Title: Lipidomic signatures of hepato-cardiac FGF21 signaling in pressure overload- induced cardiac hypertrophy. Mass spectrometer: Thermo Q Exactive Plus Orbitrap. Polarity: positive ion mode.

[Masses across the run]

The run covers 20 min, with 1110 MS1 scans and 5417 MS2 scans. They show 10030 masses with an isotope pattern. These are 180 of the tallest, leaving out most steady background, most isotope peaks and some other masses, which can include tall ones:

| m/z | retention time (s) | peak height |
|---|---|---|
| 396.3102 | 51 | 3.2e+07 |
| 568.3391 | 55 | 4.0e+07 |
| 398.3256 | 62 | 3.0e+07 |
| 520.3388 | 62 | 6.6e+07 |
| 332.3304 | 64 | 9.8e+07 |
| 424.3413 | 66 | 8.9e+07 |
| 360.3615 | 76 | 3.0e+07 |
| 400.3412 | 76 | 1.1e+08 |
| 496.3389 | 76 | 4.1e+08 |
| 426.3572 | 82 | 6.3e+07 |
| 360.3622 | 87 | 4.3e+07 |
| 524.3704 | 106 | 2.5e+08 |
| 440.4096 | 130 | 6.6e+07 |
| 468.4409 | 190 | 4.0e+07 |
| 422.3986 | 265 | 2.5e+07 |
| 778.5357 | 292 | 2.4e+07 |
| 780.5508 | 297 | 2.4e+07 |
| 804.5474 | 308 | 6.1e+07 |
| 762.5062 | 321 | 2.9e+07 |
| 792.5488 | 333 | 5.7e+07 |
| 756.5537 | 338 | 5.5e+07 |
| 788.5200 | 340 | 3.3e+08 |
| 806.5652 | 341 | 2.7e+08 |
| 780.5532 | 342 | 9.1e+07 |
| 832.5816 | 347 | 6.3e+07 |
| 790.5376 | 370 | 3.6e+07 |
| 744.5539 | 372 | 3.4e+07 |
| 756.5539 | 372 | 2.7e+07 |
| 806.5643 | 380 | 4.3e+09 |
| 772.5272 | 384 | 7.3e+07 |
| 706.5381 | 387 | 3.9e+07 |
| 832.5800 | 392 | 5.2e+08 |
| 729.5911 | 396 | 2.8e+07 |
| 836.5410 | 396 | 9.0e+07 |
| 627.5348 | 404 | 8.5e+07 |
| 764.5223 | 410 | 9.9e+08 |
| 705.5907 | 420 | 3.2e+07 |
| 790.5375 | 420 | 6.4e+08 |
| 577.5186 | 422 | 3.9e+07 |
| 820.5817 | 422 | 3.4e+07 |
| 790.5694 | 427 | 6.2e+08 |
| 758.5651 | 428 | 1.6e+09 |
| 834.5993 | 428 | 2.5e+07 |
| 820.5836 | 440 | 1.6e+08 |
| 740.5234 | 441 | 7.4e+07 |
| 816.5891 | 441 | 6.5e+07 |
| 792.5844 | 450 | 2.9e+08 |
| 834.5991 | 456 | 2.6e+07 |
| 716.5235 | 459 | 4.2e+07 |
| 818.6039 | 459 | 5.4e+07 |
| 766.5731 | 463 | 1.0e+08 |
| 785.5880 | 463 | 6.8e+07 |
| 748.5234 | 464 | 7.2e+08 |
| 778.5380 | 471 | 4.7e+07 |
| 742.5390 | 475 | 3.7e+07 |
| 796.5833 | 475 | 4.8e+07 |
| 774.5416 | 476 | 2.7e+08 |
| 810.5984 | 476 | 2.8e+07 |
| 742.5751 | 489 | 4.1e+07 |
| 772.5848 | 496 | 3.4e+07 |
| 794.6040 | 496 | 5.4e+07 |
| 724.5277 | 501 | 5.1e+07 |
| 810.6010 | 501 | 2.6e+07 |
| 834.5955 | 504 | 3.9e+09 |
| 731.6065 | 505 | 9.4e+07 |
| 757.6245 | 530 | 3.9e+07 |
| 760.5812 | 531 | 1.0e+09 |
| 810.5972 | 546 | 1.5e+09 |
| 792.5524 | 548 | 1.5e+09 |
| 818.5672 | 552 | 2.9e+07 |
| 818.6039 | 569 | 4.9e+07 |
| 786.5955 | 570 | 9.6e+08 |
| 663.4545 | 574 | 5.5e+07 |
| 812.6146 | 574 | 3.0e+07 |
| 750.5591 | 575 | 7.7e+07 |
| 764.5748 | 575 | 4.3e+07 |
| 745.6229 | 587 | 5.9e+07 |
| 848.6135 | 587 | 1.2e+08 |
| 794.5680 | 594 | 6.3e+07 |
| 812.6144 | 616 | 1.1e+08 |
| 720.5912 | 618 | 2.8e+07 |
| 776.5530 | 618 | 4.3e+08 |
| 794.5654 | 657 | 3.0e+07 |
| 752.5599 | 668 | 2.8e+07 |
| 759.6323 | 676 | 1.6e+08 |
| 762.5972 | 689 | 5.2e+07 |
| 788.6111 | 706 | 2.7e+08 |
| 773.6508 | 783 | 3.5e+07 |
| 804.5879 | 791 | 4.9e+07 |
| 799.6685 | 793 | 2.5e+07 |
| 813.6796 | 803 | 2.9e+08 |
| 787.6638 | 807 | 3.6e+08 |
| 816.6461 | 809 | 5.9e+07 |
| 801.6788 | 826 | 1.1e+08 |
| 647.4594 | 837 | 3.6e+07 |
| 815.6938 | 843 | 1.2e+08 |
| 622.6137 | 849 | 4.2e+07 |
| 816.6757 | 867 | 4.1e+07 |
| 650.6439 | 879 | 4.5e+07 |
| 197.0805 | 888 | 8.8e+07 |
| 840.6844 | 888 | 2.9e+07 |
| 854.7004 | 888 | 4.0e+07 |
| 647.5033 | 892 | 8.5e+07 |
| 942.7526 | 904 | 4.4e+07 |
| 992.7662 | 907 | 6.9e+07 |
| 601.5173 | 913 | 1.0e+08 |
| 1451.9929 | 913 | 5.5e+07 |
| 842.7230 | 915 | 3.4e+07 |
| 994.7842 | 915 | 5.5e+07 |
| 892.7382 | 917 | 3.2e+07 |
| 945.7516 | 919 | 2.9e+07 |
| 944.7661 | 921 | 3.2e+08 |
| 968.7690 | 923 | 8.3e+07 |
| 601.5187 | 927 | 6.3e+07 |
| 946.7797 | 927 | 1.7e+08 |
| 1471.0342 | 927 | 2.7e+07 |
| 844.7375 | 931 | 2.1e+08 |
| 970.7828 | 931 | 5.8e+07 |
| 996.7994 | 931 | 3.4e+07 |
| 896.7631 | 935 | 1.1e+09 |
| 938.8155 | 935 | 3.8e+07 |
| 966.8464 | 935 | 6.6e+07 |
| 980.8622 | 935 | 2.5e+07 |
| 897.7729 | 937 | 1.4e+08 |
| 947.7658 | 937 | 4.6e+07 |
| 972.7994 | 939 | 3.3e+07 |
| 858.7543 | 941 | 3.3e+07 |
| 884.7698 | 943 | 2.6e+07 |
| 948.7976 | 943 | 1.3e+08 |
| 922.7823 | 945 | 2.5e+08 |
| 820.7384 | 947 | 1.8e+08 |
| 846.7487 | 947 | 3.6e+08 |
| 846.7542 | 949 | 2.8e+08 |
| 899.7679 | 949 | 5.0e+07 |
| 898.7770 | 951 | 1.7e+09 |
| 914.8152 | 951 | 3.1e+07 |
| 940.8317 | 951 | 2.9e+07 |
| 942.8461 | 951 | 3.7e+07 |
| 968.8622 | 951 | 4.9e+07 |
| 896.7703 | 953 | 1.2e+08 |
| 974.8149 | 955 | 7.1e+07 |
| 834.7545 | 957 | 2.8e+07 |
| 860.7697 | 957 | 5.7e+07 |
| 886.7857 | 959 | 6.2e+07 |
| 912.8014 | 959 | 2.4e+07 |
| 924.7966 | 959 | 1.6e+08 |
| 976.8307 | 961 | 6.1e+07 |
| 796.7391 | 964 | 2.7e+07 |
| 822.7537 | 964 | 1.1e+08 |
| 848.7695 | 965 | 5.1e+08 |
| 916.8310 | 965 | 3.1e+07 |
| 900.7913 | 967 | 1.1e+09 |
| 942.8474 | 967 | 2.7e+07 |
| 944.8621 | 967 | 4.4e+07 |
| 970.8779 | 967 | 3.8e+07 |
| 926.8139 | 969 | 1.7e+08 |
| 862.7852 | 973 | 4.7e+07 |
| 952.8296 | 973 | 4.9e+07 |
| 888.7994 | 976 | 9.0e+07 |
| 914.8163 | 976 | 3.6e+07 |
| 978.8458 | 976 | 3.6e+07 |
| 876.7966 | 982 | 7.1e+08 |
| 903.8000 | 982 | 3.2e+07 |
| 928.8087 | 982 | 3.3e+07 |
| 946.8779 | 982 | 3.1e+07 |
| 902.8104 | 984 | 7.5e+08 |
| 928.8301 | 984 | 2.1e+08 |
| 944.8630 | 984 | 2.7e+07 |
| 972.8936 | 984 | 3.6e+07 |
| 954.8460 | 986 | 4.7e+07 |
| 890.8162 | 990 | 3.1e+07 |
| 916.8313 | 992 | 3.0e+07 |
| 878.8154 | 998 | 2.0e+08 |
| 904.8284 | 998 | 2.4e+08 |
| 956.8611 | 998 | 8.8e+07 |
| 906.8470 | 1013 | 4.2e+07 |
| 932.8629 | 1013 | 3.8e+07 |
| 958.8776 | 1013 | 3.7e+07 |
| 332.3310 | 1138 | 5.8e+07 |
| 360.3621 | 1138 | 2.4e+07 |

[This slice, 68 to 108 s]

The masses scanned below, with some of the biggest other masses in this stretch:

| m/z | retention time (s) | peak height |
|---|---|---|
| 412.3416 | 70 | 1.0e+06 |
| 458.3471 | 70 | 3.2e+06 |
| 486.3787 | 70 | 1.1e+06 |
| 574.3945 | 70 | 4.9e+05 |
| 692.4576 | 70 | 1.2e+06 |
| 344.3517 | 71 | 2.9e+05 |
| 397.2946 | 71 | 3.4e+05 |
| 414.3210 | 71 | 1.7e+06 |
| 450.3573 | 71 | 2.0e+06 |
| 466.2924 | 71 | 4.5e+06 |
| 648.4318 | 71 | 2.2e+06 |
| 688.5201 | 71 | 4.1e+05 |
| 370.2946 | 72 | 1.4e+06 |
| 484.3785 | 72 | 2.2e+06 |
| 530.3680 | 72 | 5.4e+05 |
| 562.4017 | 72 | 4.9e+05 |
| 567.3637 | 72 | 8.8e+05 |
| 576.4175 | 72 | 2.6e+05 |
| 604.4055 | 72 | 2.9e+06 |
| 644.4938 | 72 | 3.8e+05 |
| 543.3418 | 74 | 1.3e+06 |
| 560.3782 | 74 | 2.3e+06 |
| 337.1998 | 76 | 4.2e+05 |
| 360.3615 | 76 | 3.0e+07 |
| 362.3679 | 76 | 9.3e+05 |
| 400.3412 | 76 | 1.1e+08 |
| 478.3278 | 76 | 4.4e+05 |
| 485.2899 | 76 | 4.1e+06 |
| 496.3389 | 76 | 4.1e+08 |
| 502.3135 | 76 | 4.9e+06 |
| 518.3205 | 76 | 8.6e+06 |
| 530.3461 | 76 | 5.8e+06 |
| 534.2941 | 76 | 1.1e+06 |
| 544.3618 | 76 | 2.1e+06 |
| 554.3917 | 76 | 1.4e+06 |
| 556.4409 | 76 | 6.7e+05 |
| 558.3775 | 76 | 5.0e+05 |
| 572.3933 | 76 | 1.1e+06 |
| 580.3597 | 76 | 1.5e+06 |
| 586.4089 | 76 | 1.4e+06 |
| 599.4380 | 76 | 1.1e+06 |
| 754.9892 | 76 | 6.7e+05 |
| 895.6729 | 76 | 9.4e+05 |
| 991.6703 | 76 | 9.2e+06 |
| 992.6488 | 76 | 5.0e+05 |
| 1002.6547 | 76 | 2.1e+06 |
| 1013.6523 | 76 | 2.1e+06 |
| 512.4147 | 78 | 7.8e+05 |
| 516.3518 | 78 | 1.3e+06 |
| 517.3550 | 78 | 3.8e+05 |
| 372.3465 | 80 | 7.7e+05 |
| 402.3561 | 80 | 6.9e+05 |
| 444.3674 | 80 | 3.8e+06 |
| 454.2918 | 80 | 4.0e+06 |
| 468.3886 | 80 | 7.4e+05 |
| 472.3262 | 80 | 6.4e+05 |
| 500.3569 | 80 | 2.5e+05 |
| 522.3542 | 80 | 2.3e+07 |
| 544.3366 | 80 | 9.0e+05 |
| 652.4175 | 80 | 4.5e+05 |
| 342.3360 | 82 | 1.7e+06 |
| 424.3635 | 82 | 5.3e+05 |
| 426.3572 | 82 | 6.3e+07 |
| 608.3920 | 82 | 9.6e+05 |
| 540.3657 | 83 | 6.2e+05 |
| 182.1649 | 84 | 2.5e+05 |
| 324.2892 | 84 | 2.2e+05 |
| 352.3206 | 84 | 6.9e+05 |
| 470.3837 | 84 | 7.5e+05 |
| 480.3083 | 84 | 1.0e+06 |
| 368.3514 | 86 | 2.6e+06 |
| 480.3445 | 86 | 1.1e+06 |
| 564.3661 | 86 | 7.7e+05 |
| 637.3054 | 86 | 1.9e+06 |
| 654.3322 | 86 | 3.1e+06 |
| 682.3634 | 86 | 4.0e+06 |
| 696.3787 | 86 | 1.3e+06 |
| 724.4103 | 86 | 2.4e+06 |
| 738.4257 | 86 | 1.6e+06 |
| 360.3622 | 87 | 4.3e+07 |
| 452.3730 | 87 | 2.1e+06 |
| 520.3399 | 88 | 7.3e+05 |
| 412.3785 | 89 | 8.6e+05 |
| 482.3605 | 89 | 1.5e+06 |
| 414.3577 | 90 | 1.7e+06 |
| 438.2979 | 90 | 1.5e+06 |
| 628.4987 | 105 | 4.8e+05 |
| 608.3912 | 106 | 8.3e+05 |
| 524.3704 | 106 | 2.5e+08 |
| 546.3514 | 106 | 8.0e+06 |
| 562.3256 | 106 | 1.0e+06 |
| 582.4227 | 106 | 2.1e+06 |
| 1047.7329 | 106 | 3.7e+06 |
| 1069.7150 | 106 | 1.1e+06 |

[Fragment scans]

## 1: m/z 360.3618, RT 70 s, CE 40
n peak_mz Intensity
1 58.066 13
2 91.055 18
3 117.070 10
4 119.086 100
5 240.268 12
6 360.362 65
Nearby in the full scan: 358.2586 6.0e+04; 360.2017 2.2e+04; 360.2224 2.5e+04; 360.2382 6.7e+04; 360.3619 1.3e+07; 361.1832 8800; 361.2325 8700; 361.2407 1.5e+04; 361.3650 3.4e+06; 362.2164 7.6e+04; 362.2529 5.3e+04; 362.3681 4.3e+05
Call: [M]+ of C25H46N; a weak lead is (4-ethylphenyl)methyl-dimethyl-tetradecylazanium, CCCCCCCCCCCCCC[N+](C)(C)Cc1ccc(CC)cc1 or something close to it. Likely class: Benzene and substituted derivatives.
Peak formulas, by exact mass:
- 58.066 = C3H8N+
- 91.055 = C7H7+
- 117.070 = C9H9+
- 119.086 = C9H11+
- 240.268 = C16H34N+
- 360.362 = C25H46N+ (precursor)

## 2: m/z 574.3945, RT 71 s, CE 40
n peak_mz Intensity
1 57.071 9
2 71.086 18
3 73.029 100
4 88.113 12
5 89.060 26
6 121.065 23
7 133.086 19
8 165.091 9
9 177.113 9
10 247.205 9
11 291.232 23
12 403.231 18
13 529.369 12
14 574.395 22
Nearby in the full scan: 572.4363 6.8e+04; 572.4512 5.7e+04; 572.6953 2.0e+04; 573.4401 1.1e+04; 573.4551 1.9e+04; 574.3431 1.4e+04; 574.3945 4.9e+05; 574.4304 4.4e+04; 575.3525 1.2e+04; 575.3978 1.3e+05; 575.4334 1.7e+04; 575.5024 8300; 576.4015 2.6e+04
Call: [M+NH4]+ of C30H52O9; a weak lead is CCCCCCCCCc1ccc(OCCOCCOCCOCCOCCOCCOCCC(=O)O)cc1 or something close to it.
Structure candidates for C30H52O9 [M+NH4]+, most likely first:
- CCCCCCCCCc1ccc(OCCOCCOCCOCCOCCOCCOCCC(=O)O)cc1 (0.28)
- something else (0.72)
Peak formulas, by exact mass:
- 57.071 = C4H9+
- 71.086 = C5H11+
- 73.029 = C3H5O2+
- 89.060 = C4H9O2+
- 121.065 = C8H9O+
- 133.086 = C6H13O3+
- 165.091 = C10H13O2+
- 177.113 = C8H17O4+
- 247.205 = C17H27O+
- 291.232 = C19H31O2+
- 403.231 = C20H35O8+
- 574.395 = C30H56NO9+ (precursor)

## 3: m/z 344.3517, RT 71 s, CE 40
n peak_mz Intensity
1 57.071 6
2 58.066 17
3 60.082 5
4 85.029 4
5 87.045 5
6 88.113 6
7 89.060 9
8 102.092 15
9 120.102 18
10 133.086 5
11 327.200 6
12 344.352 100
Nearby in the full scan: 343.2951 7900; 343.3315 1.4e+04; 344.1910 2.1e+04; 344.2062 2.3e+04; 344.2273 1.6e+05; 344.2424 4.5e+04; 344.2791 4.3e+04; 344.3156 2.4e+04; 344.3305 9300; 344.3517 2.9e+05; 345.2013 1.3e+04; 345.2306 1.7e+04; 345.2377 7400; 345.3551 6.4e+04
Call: Ion formula probably C21H46NO2+. The spectrum may be mixed.
Peak formulas, by exact mass:
- 57.071 = C4H9+
- 58.066 = C3H8N+
- 60.082 = C3H10N+
- 87.045 = C4H7O2+
- 88.113 = C5H14N+
- 102.092 = C5H12NO+
- 120.102 = C5H14NO2+
- 344.352 = C21H46NO2+ (precursor)

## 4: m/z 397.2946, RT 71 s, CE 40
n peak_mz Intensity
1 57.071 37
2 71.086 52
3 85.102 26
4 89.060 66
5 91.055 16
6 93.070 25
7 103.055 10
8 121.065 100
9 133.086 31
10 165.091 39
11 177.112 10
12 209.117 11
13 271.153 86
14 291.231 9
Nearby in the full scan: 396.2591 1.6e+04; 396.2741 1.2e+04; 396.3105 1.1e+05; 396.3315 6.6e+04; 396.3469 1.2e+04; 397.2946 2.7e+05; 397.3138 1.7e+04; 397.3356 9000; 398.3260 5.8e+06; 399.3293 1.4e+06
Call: C23H41O5+; most likely C23H40O5 as [M+H]+. No structure assigned.
Structure candidates for C23H40O5 [M+H]+, most likely first:
- CCCCCCC(C)(C)c1ccc(OCCOCCOCCOCCO)cc1 (0.08)
- nonoxynol 4, CCCCCCCCCc1ccc(OCCOCCOCCOCCO)cc1 (0.07)
- something else (0.85)
Peak formulas, by exact mass:
- 57.071 = C4H9+
- 71.086 = C5H11+
- 85.102 = C6H13+
- 91.055 = C7H7+
- 93.070 = C7H9+
- 103.055 = C8H7+
- 121.065 = C8H9O+
- 165.091 = C10H13O2+
- 209.117 = C12H17O3+
- 271.153 = C14H23O5+

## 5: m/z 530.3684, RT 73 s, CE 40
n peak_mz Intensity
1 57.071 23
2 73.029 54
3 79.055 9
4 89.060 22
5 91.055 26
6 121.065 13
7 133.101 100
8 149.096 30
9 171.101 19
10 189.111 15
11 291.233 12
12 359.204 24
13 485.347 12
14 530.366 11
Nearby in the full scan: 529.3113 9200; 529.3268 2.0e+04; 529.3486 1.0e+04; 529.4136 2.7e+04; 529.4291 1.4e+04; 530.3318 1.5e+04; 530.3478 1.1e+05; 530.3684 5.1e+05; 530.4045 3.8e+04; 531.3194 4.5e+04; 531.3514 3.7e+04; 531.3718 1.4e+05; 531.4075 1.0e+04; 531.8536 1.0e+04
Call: C28H52NO8+; most likely C28H48O8 as [M+NH4]+. No structure assigned. This scan alone may not settle the call.
Peak formulas, by exact mass:
- 57.071 = C4H9+
- 73.029 = C3H5O2+
- 79.055 = C6H7+
- 91.055 = C7H7+
- 121.065 = C8H9O+
- 133.101 = C10H13+
- 149.096 = C10H13O+
- 291.233 = C19H31O2+
- 485.347 = C27H49O7+ loss of CH3NO
- 530.366 = C28H52NO8+ (precursor)

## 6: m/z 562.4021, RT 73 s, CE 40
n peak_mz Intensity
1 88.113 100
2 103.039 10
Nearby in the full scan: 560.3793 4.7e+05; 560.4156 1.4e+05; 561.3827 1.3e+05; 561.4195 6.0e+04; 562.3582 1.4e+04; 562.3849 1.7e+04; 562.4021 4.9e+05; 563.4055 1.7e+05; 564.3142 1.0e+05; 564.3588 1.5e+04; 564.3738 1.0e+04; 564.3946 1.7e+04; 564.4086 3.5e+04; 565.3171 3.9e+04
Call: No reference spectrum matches. Candidate ion formulas, none certain: C33H57NO4P+ 0.25. Low-mass fragments fit 103.039 C4H7O3+, 88.113 C5H14N+.

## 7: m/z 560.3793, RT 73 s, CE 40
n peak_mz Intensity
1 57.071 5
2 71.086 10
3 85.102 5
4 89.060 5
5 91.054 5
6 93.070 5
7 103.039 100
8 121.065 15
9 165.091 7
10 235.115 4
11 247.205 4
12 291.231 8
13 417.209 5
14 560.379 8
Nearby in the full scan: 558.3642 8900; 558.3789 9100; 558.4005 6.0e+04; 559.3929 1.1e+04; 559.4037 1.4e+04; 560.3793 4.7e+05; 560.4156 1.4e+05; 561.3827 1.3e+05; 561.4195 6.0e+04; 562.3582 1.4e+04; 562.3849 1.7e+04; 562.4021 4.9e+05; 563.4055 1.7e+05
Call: C29H54NO9+; most likely C29H50O9 as [M+NH4]+. No structure assigned.
Structure candidates for C29H50O9 [M+NH4]+, most likely first:
- CCCCCCCCCc1ccc(OCCOCCOCCOCCOCCOCCOCC(=O)O)cc1 (0.19)
- CCC(C)CCC(CC)c1ccc(OCCOCCOCCOCCOCCOCCOCC(=O)O)cc1 (0.06)
- something else (0.75)
Peak formulas, by exact mass:
- 57.071 = C4H9+
- 71.086 = C5H11+
- 85.102 = C6H13+
- 89.060 = C4H9O2+
- 91.054 = C7H7+
- 93.070 = C7H9+
- 103.039 = C4H7O3+
- 121.065 = C8H9O+
- 165.091 = C10H13O2+
- 247.205 = C17H27O+
- 560.379 = C29H54NO9+ (precursor)

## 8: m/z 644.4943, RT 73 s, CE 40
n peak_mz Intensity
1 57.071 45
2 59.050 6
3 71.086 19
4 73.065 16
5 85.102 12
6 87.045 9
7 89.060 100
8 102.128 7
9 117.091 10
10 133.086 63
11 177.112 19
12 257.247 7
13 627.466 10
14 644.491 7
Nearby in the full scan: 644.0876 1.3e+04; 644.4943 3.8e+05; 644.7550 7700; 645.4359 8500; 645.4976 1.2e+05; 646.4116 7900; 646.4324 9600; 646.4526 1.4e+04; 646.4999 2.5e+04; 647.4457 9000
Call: [M+NH4]+ of C32H66O11; a weak lead is CCCCCCCCCCCCOCCOCCOCCOCCOCCOCCOCCOCCOCCOCCO or something close to it. Likely class: Organooxygen compounds.
Peak formulas, by exact mass:
- 57.071 = C4H9+
- 59.050 = C3H7O+
- 71.086 = C5H11+
- 73.065 = C4H9O+
- 85.102 = C6H13+
- 87.045 = C4H7O2+
- 89.060 = C4H9O2+
- 117.091 = C6H13O2+
- 133.086 = C6H13O3+
- 177.112 = C8H17O4+
- 257.247 = C16H33O2+
- 627.466 = C32H67O11+ loss of NH3
- 644.491 = C32H70NO11+ (precursor)

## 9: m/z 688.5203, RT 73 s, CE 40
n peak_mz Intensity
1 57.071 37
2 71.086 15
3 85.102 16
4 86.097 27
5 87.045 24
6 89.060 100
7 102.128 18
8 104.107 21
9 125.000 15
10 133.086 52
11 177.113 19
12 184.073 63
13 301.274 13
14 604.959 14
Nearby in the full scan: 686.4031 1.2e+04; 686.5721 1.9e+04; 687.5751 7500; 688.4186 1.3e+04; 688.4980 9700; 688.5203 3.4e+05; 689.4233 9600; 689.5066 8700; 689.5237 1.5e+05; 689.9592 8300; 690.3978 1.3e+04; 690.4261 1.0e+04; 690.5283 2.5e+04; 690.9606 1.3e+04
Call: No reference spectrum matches. No formula scored well. Low-mass fragments fit 104.107 C5H14NO+, 102.128 C6H16N+, 89.060 C4H9O2+, 87.045 C4H7O2+, 86.097 C5H12N+, 85.102 C6H13+, 71.086 C5H11+, 57.071 C4H9+. Commonly read as 104.107 (choline), 89.060 (polyethylene glycol unit), though other structures fit.

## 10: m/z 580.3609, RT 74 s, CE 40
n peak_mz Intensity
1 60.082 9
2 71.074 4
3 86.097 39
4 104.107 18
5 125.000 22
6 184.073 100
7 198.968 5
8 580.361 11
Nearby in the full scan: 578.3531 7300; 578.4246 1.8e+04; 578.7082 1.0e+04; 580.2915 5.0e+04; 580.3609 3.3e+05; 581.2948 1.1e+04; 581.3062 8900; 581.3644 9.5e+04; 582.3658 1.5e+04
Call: C28H55NO9P+; most likely C28H54NO9P as [M+H]+. No structure assigned. Likely class: Glycerophospholipids.
Peak formulas, by exact mass:
- 60.082 = C3H10N+
- 86.097 = C5H12N+
- 104.107 = C5H14NO+
- 125.000 = C2H6O4P+
- 184.073 = C5H15NO4P+
- 580.361 = C28H55NO9P+ (precursor)

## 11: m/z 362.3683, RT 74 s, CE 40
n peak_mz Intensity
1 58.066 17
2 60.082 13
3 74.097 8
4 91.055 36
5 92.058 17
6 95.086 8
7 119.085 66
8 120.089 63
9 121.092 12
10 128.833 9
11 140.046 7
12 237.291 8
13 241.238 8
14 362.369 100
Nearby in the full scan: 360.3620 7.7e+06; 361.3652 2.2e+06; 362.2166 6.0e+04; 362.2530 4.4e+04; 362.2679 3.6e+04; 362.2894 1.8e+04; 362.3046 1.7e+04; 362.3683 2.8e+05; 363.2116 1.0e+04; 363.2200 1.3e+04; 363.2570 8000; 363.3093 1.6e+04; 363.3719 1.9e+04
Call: Likely Cetalkonium, CCCCCCCCCCCCCCCC[N+](C)(C)Cc1ccccc1 or a close isomer (C25H46N, [M]+). What was isolated is the M+2 isotope of that ion.

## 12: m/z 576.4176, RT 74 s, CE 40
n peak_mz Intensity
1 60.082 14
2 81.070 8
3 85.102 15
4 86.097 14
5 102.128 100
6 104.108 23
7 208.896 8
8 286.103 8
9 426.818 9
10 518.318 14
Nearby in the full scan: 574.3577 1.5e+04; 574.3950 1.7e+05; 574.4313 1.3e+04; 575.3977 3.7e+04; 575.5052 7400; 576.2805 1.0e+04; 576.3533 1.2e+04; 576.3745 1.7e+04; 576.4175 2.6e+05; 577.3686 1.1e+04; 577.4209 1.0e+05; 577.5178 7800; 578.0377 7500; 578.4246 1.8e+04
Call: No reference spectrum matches. Candidate ion formulas, none certain: C41H54NO+ 0.19. Low-mass fragments fit 104.108 C5H14NO+, 102.128 C6H16N+, 86.097 C5H12N+, 85.102 C6H13+, 81.070 C6H9+, 60.082 C3H10N+. Commonly read as 104.108 (choline), though other structures fit.

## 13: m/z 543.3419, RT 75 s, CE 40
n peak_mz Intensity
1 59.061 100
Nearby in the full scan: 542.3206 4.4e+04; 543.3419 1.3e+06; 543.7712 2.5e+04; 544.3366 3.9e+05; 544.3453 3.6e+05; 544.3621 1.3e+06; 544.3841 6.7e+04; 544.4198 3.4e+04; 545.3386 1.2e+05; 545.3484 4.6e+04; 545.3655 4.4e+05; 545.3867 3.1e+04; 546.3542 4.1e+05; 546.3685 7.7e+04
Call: Ion formula probably C31H47N2O6+. Another ion of the same compound would help confirm this.
Peak formulas, by exact mass:
- 59.061 = C2H7N2+

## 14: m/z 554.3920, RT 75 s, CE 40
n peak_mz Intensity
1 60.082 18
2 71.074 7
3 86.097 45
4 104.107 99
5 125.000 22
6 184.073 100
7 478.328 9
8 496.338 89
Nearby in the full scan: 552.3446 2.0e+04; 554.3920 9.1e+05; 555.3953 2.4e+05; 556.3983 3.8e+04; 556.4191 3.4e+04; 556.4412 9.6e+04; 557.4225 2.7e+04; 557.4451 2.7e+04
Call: C26H57N3O7P+; most likely C26H53N2O7P as [M+NH4]+. No structure assigned.
Peak formulas, by exact mass:
- 60.082 = C3H10N+
- 86.097 = C5H12N+
- 104.107 = C5H14NO+
- 125.000 = C2H6O4P+
- 478.328 = C24H49NO6P+ loss of C2H8N2O
- 496.338 = C24H51NO7P+ loss of C2H6N2

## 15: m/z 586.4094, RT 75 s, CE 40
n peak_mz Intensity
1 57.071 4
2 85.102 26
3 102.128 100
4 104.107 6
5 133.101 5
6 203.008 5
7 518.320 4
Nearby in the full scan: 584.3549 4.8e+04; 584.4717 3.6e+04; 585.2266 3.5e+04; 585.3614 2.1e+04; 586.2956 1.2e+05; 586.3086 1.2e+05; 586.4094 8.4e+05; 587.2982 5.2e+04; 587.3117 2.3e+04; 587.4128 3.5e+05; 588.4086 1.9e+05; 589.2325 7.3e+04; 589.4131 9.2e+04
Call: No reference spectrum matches. Candidate ion formulas, none certain: C35H56NO6+ 0.63. Assuming C35H56NO6+: fragments: 133.101 C10H13+, 85.102 C6H13+, 57.071 C4H9+.

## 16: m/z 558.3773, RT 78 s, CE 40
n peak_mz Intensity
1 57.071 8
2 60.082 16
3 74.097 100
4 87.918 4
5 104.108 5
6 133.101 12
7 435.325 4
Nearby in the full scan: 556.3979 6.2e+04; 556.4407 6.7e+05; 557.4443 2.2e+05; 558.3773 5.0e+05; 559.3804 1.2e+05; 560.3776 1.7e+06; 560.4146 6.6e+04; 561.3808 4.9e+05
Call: Ion formula probably C33H52NO6+. This scan alone may not settle the call.
Peak formulas, by exact mass:
- 57.071 = C4H9+
- 60.082 = C3H10N+
- 74.097 = C4H12N+
- 104.108 = C5H14NO+
- 133.101 = C10H13+
- 435.325 = C30H43O2+

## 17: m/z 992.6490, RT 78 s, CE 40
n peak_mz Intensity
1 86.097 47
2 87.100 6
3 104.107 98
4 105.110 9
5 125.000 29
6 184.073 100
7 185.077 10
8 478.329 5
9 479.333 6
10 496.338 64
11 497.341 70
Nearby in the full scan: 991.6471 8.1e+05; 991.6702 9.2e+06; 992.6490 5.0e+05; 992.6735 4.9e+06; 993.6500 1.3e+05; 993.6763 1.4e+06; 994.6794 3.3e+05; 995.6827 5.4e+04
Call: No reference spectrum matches. No formula scored well. Low-mass fragments fit 104.107 C5H14NO+, 86.097 C5H12N+. Commonly read as 104.107 (choline), though other structures fit. The spectrum may be mixed.

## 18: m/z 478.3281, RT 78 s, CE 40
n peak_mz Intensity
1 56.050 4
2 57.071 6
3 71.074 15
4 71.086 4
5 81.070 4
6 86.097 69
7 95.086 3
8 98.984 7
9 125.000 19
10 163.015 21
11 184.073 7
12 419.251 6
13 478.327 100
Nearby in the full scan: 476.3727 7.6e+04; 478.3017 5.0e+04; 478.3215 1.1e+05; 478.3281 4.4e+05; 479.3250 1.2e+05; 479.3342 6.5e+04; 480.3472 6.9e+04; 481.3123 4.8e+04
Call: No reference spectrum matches. Candidate ion formulas, none certain: C24H49NO6P+ 0.60. If right, neutral C24H48NO6P, [M+H]+. Assuming C24H49NO6P+: fragment formulas: 184.073 C5H15NO4P+, 163.015 C5H8O4P+, 125.000 C2H6O4P+, 98.984 H4O4P+, 95.086 C7H11+, 86.097 C5H12N+, 81.070 C6H9+, 71.086 C5H11+, 57.071 C4H9+, 56.050 C3H6N+.

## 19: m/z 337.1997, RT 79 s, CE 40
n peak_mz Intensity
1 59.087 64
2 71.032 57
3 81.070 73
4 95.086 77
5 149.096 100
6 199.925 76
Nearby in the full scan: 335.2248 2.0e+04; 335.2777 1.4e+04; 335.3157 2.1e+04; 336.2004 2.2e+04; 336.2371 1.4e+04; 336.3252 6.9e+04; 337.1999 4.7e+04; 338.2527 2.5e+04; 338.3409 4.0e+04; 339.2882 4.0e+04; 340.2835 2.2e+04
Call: C19H29O5+; most likely C19H28O5 as [M+H]+. No structure assigned. This scan alone may not settle the call.
Peak formulas, by exact mass:
- 81.070 = C6H9+
- 95.086 = C7H11+
- 149.096 = C10H13O+

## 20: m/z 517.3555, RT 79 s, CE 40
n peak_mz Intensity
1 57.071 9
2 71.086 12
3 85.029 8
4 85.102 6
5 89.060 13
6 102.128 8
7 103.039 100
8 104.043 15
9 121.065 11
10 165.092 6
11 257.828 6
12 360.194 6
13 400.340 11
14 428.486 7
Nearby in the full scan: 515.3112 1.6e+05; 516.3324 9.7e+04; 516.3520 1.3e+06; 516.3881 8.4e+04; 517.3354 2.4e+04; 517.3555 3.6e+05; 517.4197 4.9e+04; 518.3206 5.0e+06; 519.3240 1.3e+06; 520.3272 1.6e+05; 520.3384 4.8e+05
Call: C27H50NO8+; most likely C27H46O8 as [M+NH4]+. No structure assigned. What was isolated is the M+1 isotope of that ion.

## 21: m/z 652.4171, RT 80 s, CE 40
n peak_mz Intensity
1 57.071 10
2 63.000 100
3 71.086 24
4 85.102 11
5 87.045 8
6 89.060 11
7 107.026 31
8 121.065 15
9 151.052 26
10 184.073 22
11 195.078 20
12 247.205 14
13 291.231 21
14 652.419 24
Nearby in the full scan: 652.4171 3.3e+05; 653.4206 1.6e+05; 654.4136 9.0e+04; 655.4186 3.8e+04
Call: Ion formula probably C33H63ClNO9+.
Peak formulas, by exact mass:
- 57.071 = C4H9+
- 63.000 = C2H4Cl+
- 71.086 = C5H11+
- 85.102 = C6H13+
- 87.045 = C4H7O2+
- 107.026 = C4H8ClO+
- 121.065 = C8H9O+
- 151.052 = C6H12ClO2+
- 195.078 = C8H16ClO3+
- 247.205 = C17H27O+
- 652.419 = C33H63ClNO9+ (precursor)

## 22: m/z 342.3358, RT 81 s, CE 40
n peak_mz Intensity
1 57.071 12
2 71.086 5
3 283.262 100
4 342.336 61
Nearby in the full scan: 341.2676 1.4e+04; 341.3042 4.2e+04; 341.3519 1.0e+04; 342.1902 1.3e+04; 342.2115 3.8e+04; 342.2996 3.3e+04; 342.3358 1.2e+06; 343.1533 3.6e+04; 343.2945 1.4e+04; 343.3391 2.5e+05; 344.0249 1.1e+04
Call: Likely hexadecanoylcholine, CCCCCCCCCCCCCCCC(=O)OCC[N+](C)(C)C or a close isomer (C21H44NO2, [M]+). Likely class: Organonitrogen compounds.
Peak formulas, by exact mass:
- 57.071 = C4H9+
- 71.086 = C5H11+
- 283.262 = C18H35O2+ loss of C3H9N
- 342.336 = C21H44NO2+ (precursor)

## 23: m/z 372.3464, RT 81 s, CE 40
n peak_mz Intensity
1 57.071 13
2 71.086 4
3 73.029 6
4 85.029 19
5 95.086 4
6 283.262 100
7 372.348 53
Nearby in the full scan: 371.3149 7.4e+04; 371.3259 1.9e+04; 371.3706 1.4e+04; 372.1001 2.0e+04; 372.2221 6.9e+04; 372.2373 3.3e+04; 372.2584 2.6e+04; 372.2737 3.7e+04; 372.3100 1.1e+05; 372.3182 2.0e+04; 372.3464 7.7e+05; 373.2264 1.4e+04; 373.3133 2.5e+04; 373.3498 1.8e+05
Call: [M]+ of C22H46NO3; a weak lead is 2-hexadecanoyloxyethyl-(2-hydroxyethyl)-dimethylazanium, CCCCCCCCCCCCCCCC(=O)OCC[N+](C)(C)CCO or something close to it.
Peak formulas, by exact mass:
- 57.071 = C4H9+
- 71.086 = C5H11+
- 73.029 = C3H5O2+
- 85.029 = C4H5O2+
- 95.086 = C7H11+
- 283.262 = C18H35O2+ loss of C4H11NO
- 372.348 = C22H46NO3+ (precursor)

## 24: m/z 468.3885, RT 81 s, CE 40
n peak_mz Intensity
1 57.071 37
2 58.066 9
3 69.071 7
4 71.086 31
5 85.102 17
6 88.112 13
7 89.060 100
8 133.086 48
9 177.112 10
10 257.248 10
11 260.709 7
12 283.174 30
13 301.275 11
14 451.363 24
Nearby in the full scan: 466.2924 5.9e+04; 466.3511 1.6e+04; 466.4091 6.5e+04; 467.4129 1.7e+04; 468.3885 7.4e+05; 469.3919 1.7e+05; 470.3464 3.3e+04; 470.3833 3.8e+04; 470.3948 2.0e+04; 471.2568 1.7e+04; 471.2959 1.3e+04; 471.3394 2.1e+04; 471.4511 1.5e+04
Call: [M+NH4]+ of C24H50O7; a weak lead is Hexaethylene glycol monododecyl ether, CCCCCCCCCCCCOCCOCCOCCOCCOCCOCCO or something close to it. Likely class: Organooxygen compounds.
Peak formulas, by exact mass:
- 57.071 = C4H9+
- 69.071 = C5H9+
- 71.086 = C5H11+
- 85.102 = C6H13+
- 257.248 = C16H33O2+
- 283.174 = C12H27O7+
- 451.363 = C24H51O7+ loss of NH3

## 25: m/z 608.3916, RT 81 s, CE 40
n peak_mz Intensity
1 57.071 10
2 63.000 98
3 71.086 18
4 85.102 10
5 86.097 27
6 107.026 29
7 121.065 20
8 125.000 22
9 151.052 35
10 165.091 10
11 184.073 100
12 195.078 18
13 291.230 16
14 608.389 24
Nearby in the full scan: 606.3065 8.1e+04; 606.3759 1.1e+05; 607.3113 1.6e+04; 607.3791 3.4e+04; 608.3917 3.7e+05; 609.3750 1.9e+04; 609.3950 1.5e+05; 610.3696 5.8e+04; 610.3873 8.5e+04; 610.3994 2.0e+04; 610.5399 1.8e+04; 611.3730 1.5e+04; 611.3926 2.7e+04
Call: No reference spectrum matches. Candidate ion formulas, none certain: C30H59NO9P+ 0.53. If right, neutral C30H58NO9P, [M+H]+. Assuming C30H59NO9P+: assigned product ions: 195.078 C7H16O4P+, 184.073 C5H15NO4P+, 165.091 C10H13O2+, 151.052 C5H12O3P+, 125.000 C2H6O4P+, 121.065 C8H9O+, 86.097 C5H12N+, 85.102 C6H13+, 71.086 C5H11+, 57.071 C4H9+.

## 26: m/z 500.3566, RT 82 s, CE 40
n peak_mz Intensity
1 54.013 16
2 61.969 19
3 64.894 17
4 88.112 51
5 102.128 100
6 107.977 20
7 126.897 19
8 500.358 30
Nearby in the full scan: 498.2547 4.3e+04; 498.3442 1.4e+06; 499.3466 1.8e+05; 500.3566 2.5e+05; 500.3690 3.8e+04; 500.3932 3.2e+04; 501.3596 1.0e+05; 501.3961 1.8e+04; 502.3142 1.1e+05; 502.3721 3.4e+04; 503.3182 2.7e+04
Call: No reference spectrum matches. No formula scored well. Low-mass fragments fit 102.128 C6H16N+, 88.112 C5H14N+.

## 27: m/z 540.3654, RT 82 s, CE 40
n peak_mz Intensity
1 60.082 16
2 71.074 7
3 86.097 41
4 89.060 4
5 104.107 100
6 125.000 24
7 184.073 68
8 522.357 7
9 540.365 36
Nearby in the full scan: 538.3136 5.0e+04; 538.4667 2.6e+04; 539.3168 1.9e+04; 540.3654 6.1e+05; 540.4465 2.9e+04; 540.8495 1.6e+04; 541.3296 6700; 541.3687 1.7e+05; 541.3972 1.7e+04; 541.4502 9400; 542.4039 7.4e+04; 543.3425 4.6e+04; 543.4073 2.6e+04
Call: C26H55NO8P+; most likely C26H54NO8P as [M+H]+. No structure assigned. Likely class: Glycerophospholipids.
Peak formulas, by exact mass:
- 60.082 = C3H10N+
- 86.097 = C5H12N+
- 89.060 = C4H9O2+
- 104.107 = C5H14NO+
- 125.000 = C2H6O4P+
- 184.073 = C5H15NO4P+
- 522.357 = C26H53NO7P+ loss of H2O
- 540.365 = C26H55NO8P+ (precursor)

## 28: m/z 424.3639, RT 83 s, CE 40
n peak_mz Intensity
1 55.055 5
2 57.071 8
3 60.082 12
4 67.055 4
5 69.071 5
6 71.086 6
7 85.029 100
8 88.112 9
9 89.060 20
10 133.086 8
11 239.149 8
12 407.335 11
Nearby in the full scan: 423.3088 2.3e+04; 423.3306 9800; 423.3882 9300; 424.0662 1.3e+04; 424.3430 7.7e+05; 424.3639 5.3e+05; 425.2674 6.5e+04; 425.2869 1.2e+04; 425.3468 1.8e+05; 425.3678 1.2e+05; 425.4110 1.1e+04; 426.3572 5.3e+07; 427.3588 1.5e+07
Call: Likely Laureth-5, CCCCCCCCCCCCOCCOCCOCCOCCOCCO or a close isomer (C22H46O6, [M+NH4]+). Likely class: Organooxygen compounds. This scan alone may not settle the call. The spectrum may be mixed.
Peak formulas, by exact mass:
- 55.055 = C4H7+
- 57.071 = C4H9+
- 67.055 = C5H7+
- 69.071 = C5H9+
- 71.086 = C5H11+
- 85.029 = C4H5O2+
- 239.149 = C10H23O6+

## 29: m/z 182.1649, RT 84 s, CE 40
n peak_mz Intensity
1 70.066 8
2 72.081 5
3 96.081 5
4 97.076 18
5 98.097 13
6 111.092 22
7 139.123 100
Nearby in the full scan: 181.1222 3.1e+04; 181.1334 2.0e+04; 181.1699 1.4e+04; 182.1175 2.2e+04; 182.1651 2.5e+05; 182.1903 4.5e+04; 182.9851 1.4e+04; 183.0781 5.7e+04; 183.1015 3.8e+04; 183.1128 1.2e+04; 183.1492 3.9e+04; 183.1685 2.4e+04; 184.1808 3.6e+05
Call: C10H20N3+; most likely C10H19N3 as [M+H]+. No structure assigned.
Peak formulas, by exact mass:
- 70.066 = C4H8N+
- 72.081 = C4H10N+
- 96.081 = C6H10N+ loss of C4H10N2
- 97.076 = C5H9N2+ loss of C5H11N
- 98.097 = C6H12N+ loss of C4H8N2
- 111.092 = C6H11N2+ loss of C4H9N
- 139.123 = C8H15N2+ loss of C2H5N

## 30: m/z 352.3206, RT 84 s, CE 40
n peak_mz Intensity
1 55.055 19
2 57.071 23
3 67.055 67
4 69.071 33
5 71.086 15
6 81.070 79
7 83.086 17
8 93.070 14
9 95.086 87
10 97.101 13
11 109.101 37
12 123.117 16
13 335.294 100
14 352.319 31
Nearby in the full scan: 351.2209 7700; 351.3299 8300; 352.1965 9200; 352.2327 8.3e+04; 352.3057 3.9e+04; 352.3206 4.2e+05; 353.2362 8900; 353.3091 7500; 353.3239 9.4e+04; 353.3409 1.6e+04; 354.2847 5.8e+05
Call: Tentatively the lipid FA 22:3 (C22H38O2, [M+NH4]+).
Peak formulas, by exact mass:
- 55.055 = C4H7+
- 57.071 = C4H9+
- 67.055 = C5H7+
- 69.071 = C5H9+
- 71.086 = C5H11+
- 81.070 = C6H9+
- 83.086 = C6H11+
- 93.070 = C7H9+
- 95.086 = C7H11+
- 97.101 = C7H13+
- 109.101 = C8H13+
- 123.117 = C9H15+
- 335.294 = C22H39O2+ loss of NH3
- 352.319 = C22H42NO2+ (precursor)

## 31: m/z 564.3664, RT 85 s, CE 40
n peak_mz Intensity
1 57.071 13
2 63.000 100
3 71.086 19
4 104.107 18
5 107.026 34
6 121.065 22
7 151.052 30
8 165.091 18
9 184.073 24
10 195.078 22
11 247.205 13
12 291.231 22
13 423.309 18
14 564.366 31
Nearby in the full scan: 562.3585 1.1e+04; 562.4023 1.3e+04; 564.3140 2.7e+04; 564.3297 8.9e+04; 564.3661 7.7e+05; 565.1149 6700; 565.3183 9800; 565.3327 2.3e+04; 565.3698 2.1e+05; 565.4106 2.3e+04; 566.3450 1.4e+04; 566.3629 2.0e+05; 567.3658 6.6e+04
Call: Likely CCCCCCCCCc1ccc(OCCOCCOCCOCCOCCOCCOCCCl)cc1 (C29H51ClO7, [M+NH4]+).
Structure candidates for C29H51ClO7 [M+NH4]+, most likely first:
- CCCCCCCCCc1ccc(OCCOCCOCCOCCOCCOCCOCCCl)cc1 (0.75)
- something else (0.25)
Peak formulas, by exact mass:
- 57.071 = C4H9+ from *CCCC
- 63.000 = C2H4Cl+
- 71.086 = C5H11+ from *CCCCC
- 107.026 = C4H8ClO+ from *CCOCCCl
- 121.065 = C8H9O+
- 151.052 = C6H12ClO2+ from *CCOCCOCCCl
- 165.091 = C10H13O2+
- 195.078 = C8H16ClO3+ from *CCOCCOCCOCCCl
- 247.205 = C17H27O+ from *CCOc1ccc(CCCCCCCCC)cc1
- 291.231 = C19H31O2+ from *CCOCCOc1ccc(CCCCCCCCC)cc1
- 564.366 = C29H55ClNO7+ (precursor)

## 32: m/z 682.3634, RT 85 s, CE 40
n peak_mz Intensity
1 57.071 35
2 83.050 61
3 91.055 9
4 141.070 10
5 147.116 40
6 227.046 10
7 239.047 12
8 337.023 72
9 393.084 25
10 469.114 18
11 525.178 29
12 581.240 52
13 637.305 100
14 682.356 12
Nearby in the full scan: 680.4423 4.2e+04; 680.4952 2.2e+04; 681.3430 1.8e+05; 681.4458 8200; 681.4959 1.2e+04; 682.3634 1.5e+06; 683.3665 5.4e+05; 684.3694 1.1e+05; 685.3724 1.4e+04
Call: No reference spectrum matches. No formula scored well. Low-mass fragments fit 141.070 C11H9+, 91.055 C7H7+, 83.050 C5H7O+, 57.071 C4H9+.

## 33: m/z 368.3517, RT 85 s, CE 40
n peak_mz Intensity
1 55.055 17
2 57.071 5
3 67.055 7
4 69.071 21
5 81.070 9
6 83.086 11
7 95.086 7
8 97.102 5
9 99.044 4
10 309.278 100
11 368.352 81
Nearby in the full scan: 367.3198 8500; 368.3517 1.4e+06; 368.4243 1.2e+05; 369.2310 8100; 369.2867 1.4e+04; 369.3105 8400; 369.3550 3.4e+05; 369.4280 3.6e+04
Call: Tentatively the lipid FA 18:1 ester of choline (C23H46NO2, [M]+).
Peak formulas, by exact mass:
- 55.055 = C4H7+
- 57.071 = C4H9+
- 67.055 = C5H7+
- 69.071 = C5H9+
- 81.070 = C6H9+
- 83.086 = C6H11+
- 95.086 = C7H11+
- 97.102 = C7H13+
- 99.044 = C5H7O2+
- 309.278 = C20H37O2+ loss of C3H9N
- 368.352 = C23H46NO2+ (precursor)

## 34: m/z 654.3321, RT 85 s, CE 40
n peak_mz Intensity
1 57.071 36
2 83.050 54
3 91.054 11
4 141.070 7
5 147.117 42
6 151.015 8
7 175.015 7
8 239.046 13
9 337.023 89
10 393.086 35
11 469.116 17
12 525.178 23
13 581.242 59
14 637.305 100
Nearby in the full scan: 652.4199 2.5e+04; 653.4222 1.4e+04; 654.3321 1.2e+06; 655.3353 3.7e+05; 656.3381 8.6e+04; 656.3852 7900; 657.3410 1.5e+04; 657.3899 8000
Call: Tentatively CC(C)(C)c1ccc(OP2(=O)OCC3(CO2)COP(=O)(Oc2ccc(C(C)(C)C)cc2C(C)(C)C)OC3)c(C(C)(C)C)c1 (C33H50O8P2, [M+NH4]+).
Structure candidates for C33H50O8P2 [M+NH4]+, most likely first:
- CC(C)(C)c1ccc(OP2(=O)OCC3(CO2)COP(=O)(Oc2ccc(C(C)(C)C)cc2C(C)(C)C)OC3)c(C(C)(C)C)c1 (0.51)
- something else (0.49)
Peak formulas, by exact mass:
- 57.071 = C4H9+
- 83.050 = C5H7O+
- 91.054 = C7H7+
- 141.070 = C11H9+
- 147.117 = C11H15+
- 151.015 = C4H8O4P+
- 175.015 = C6H8O4P+
- 239.046 = C4H17O7P2+
- 393.086 = C15H23O8P2+
- 469.116 = C21H27O8P2+
- 581.242 = C29H43O8P2+ loss of C4H11N
- 637.305 = C33H51O8P2+ loss of NH3

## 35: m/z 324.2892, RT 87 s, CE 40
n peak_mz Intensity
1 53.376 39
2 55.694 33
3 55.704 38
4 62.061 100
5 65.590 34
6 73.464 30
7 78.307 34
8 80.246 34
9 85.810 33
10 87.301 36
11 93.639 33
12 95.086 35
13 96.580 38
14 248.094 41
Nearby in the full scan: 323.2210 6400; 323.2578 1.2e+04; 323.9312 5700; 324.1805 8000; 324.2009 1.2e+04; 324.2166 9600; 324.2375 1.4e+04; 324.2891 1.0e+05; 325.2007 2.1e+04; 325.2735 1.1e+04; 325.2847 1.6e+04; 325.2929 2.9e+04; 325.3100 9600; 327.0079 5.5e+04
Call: Likely the lipid NAE 18:2 (C20H37NO2, [M+H]+). Much of the strong signal is not assigned to this ion.

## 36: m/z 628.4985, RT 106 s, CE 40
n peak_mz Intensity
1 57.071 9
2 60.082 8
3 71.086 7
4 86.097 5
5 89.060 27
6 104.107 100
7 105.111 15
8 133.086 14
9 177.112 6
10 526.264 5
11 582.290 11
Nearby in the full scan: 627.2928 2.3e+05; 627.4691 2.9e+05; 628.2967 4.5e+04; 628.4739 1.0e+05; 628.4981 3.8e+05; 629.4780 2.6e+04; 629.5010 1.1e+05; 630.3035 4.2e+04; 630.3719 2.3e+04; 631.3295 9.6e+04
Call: Ion formula probably C32H70NO10+.
Peak formulas, by exact mass:
- 57.071 = C4H9+
- 71.086 = C5H11+
- 89.060 = C4H9O2+
- 133.086 = C6H13O3+
- 177.112 = C8H17O4+

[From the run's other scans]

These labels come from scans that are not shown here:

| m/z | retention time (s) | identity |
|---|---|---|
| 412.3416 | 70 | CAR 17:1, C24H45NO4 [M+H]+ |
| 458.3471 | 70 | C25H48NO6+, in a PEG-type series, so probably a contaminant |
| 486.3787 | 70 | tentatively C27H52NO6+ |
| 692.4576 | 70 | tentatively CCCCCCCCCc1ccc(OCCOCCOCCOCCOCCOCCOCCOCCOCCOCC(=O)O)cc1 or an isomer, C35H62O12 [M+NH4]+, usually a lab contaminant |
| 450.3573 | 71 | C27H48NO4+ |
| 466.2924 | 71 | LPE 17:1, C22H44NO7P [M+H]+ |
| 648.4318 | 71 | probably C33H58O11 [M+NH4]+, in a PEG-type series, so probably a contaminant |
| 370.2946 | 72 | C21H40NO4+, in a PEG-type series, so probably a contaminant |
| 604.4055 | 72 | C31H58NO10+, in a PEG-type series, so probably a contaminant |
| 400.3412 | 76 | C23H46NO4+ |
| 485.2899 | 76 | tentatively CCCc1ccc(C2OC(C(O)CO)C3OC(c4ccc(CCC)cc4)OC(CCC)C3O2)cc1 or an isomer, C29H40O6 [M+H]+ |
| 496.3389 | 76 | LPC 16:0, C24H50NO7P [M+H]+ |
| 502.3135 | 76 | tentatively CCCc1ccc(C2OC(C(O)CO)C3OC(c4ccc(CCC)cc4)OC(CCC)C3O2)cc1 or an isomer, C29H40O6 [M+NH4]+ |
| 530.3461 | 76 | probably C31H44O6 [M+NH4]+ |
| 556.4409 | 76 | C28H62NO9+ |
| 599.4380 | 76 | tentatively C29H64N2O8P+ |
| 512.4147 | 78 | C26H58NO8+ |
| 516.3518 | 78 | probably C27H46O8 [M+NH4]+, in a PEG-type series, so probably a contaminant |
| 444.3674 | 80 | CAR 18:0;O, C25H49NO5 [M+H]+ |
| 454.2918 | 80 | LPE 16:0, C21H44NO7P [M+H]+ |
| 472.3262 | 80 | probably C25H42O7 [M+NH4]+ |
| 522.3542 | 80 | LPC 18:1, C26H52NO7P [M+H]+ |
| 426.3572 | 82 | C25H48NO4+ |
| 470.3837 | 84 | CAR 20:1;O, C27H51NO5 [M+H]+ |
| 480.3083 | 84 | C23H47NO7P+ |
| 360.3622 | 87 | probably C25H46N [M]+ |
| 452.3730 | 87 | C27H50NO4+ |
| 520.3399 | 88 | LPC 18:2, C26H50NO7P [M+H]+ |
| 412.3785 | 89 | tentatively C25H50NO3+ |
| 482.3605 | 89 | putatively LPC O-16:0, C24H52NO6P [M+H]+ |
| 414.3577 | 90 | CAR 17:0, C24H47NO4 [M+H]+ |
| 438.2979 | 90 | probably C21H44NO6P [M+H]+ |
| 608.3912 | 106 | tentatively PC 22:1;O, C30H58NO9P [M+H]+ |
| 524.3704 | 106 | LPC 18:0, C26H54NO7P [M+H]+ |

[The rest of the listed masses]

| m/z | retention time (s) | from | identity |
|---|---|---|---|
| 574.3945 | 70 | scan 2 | tentatively CCCCCCCCCc1ccc(OCCOCCOCCOCCOCCOCCOCCC(=O)O)cc1 or an isomer, C30H52O9 [M+NH4]+, usually a lab contaminant |
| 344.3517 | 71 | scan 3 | tentatively C21H46NO2+ (the spectrum may be mixed) |
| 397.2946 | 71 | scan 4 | probably C23H40O5 [M+H]+ |
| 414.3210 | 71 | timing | probably [M+NH4]+ of the molecule that gives 397.2946 (C23H40O5) |
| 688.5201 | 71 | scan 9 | unknown |
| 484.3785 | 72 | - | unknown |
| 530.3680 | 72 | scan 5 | probably C28H48O8 [M+NH4]+ |
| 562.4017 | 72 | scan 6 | unknown |
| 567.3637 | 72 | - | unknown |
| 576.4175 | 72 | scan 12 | unknown |
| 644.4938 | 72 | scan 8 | tentatively CCCCCCCCCCCCOCCOCCOCCOCCOCCOCCOCCOCCOCCOCCO or an isomer, C32H66O11 [M+NH4]+, usually a lab contaminant |
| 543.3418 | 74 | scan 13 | tentatively C31H47N2O6+ |
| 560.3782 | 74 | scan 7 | probably C29H50O9 [M+NH4]+, in a PEG-type series, so probably a contaminant |
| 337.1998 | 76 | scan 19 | probably C19H28O5 [M+H]+ |
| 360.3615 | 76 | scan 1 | tentatively (4-ethylphenyl)methyl-dimethyl-tetradecylazanium or an isomer, C25H46N [M]+, usually a lab contaminant |
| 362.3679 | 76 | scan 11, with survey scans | probably an isotope peak of 360.3615 |
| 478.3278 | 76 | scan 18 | unknown |
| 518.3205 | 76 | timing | probably [M+Na]+ of the molecule that gives 496.3389 (LPC 16:0) |
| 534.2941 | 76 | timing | probably [M+K]+ of the molecule that gives 496.3389 (LPC 16:0) |
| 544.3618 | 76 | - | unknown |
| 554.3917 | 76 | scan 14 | probably C26H53N2O7P [M+NH4]+ |
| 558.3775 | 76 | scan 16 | tentatively C33H52NO6+ |
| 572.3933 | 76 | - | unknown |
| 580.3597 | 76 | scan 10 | probably C28H54NO9P [M+H]+ |
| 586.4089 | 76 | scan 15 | unknown |
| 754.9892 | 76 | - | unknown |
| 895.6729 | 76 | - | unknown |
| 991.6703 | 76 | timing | probably [2M+H]+ of the molecule that gives 496.3389 (LPC 16:0) |
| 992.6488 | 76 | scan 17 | unknown |
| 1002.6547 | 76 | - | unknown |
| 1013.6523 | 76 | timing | probably [2M+Na]+ of the molecule that gives 496.3389 (LPC 16:0) |
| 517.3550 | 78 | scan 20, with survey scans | probably an isotope peak of 516.3518 |
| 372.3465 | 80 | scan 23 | tentatively 2-hexadecanoyloxyethyl-(2-hydroxyethyl)-dimethylazanium or an isomer, C22H46NO3 [M]+ |
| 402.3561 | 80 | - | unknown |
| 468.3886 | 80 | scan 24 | tentatively Hexaethylene glycol monododecyl ether or an isomer, C24H50O7 [M+NH4]+, usually a lab contaminant |
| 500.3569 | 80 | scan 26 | unknown |
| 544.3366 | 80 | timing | probably [M+Na]+ of the molecule that gives 522.3542 (LPC 18:1) |
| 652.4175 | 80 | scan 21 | tentatively C33H63ClNO9+ |
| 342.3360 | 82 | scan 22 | likely hexadecanoylcholine or an isomer, C21H44NO2 [M]+ |
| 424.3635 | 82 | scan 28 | likely Laureth-5 or an isomer, C22H46O6 [M+NH4]+ (the spectrum may be mixed), usually a lab contaminant |
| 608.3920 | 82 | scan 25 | unknown |
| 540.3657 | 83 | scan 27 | probably C26H54NO8P [M+H]+ |
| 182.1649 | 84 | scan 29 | probably C10H19N3 [M+H]+ |
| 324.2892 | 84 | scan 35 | likely NAE 18:2, C20H37NO2 [M+H]+ (the spectrum may be mixed) |
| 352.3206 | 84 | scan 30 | tentatively FA 22:3, C22H38O2 [M+NH4]+ |
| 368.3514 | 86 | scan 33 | tentatively FA 18:1 ester of choline, C23H46NO2 [M]+ |
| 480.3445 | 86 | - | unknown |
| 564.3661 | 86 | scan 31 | likely CCCCCCCCCc1ccc(OCCOCCOCCOCCOCCOCCOCCCl)cc1, C29H51ClO7 [M+NH4]+, usually a lab contaminant |
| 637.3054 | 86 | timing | probably [M+H]+ of the molecule that gives 654.3322 (C33H50O8P2), usually a lab contaminant |
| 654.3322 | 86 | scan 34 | tentatively CC(C)(C)c1ccc(OP2(=O)OCC3(CO2)COP(=O)(Oc2ccc(C(C)(C)C)cc2C(C)(C)C)OC3)c(C(C)(C)C)c1, C33H50O8P2 [M+NH4]+, usually a lab contaminant |
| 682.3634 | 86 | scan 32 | unknown |
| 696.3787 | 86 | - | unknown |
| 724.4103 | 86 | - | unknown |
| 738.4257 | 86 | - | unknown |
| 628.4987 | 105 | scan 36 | tentatively C32H70NO10+ |
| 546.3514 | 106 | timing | probably [M+Na]+ of the molecule that gives 524.3704 (LPC 18:0) |
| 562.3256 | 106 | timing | probably [M+K]+ of the molecule that gives 524.3704 (LPC 18:0) |
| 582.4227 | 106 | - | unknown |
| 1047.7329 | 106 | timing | probably [2M+H]+ of the molecule that gives 524.3704 (LPC 18:0) |
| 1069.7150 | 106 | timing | probably [2M+Na]+ of the molecule that gives 524.3704 (LPC 18:0) |

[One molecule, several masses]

- At 71 s, 2 masses probably come from one molecule, C23H40O5: 397.2946 [M+H]+ and 414.3210 [M+NH4]+.
- At 76 s, 5 masses probably come from one molecule, LPC 16:0 (C24H50NO7P): 496.3389 [M+H]+, 518.3205 [M+Na]+, 534.2941 [M+K]+, 991.6703 [2M+H]+ and 1013.6523 [2M+Na]+.
- At 80 s, 2 masses probably come from one molecule, LPC 18:1 (C26H52NO7P): 522.3542 [M+H]+ and 544.3366 [M+Na]+.
- At 86 s, 2 masses probably come from one molecule, tentatively CC(C)(C)c1ccc(OP2(=O)OCC3(CO2)COP(=O)(Oc2ccc(C(C)(C)C)cc2C(C)(C)C)OC3)c(C(C)(C)C)c1 (C33H50O8P2), usually a lab contaminant: 654.3322 [M+NH4]+ and 637.3054 [M+H]+.
- At 106 s, 5 masses probably come from one molecule, LPC 18:0 (C26H54NO7P): 524.3704 [M+H]+, 546.3514 [M+Na]+, 562.3256 [M+K]+, 1047.7329 [2M+H]+ and 1069.7150 [2M+Na]+.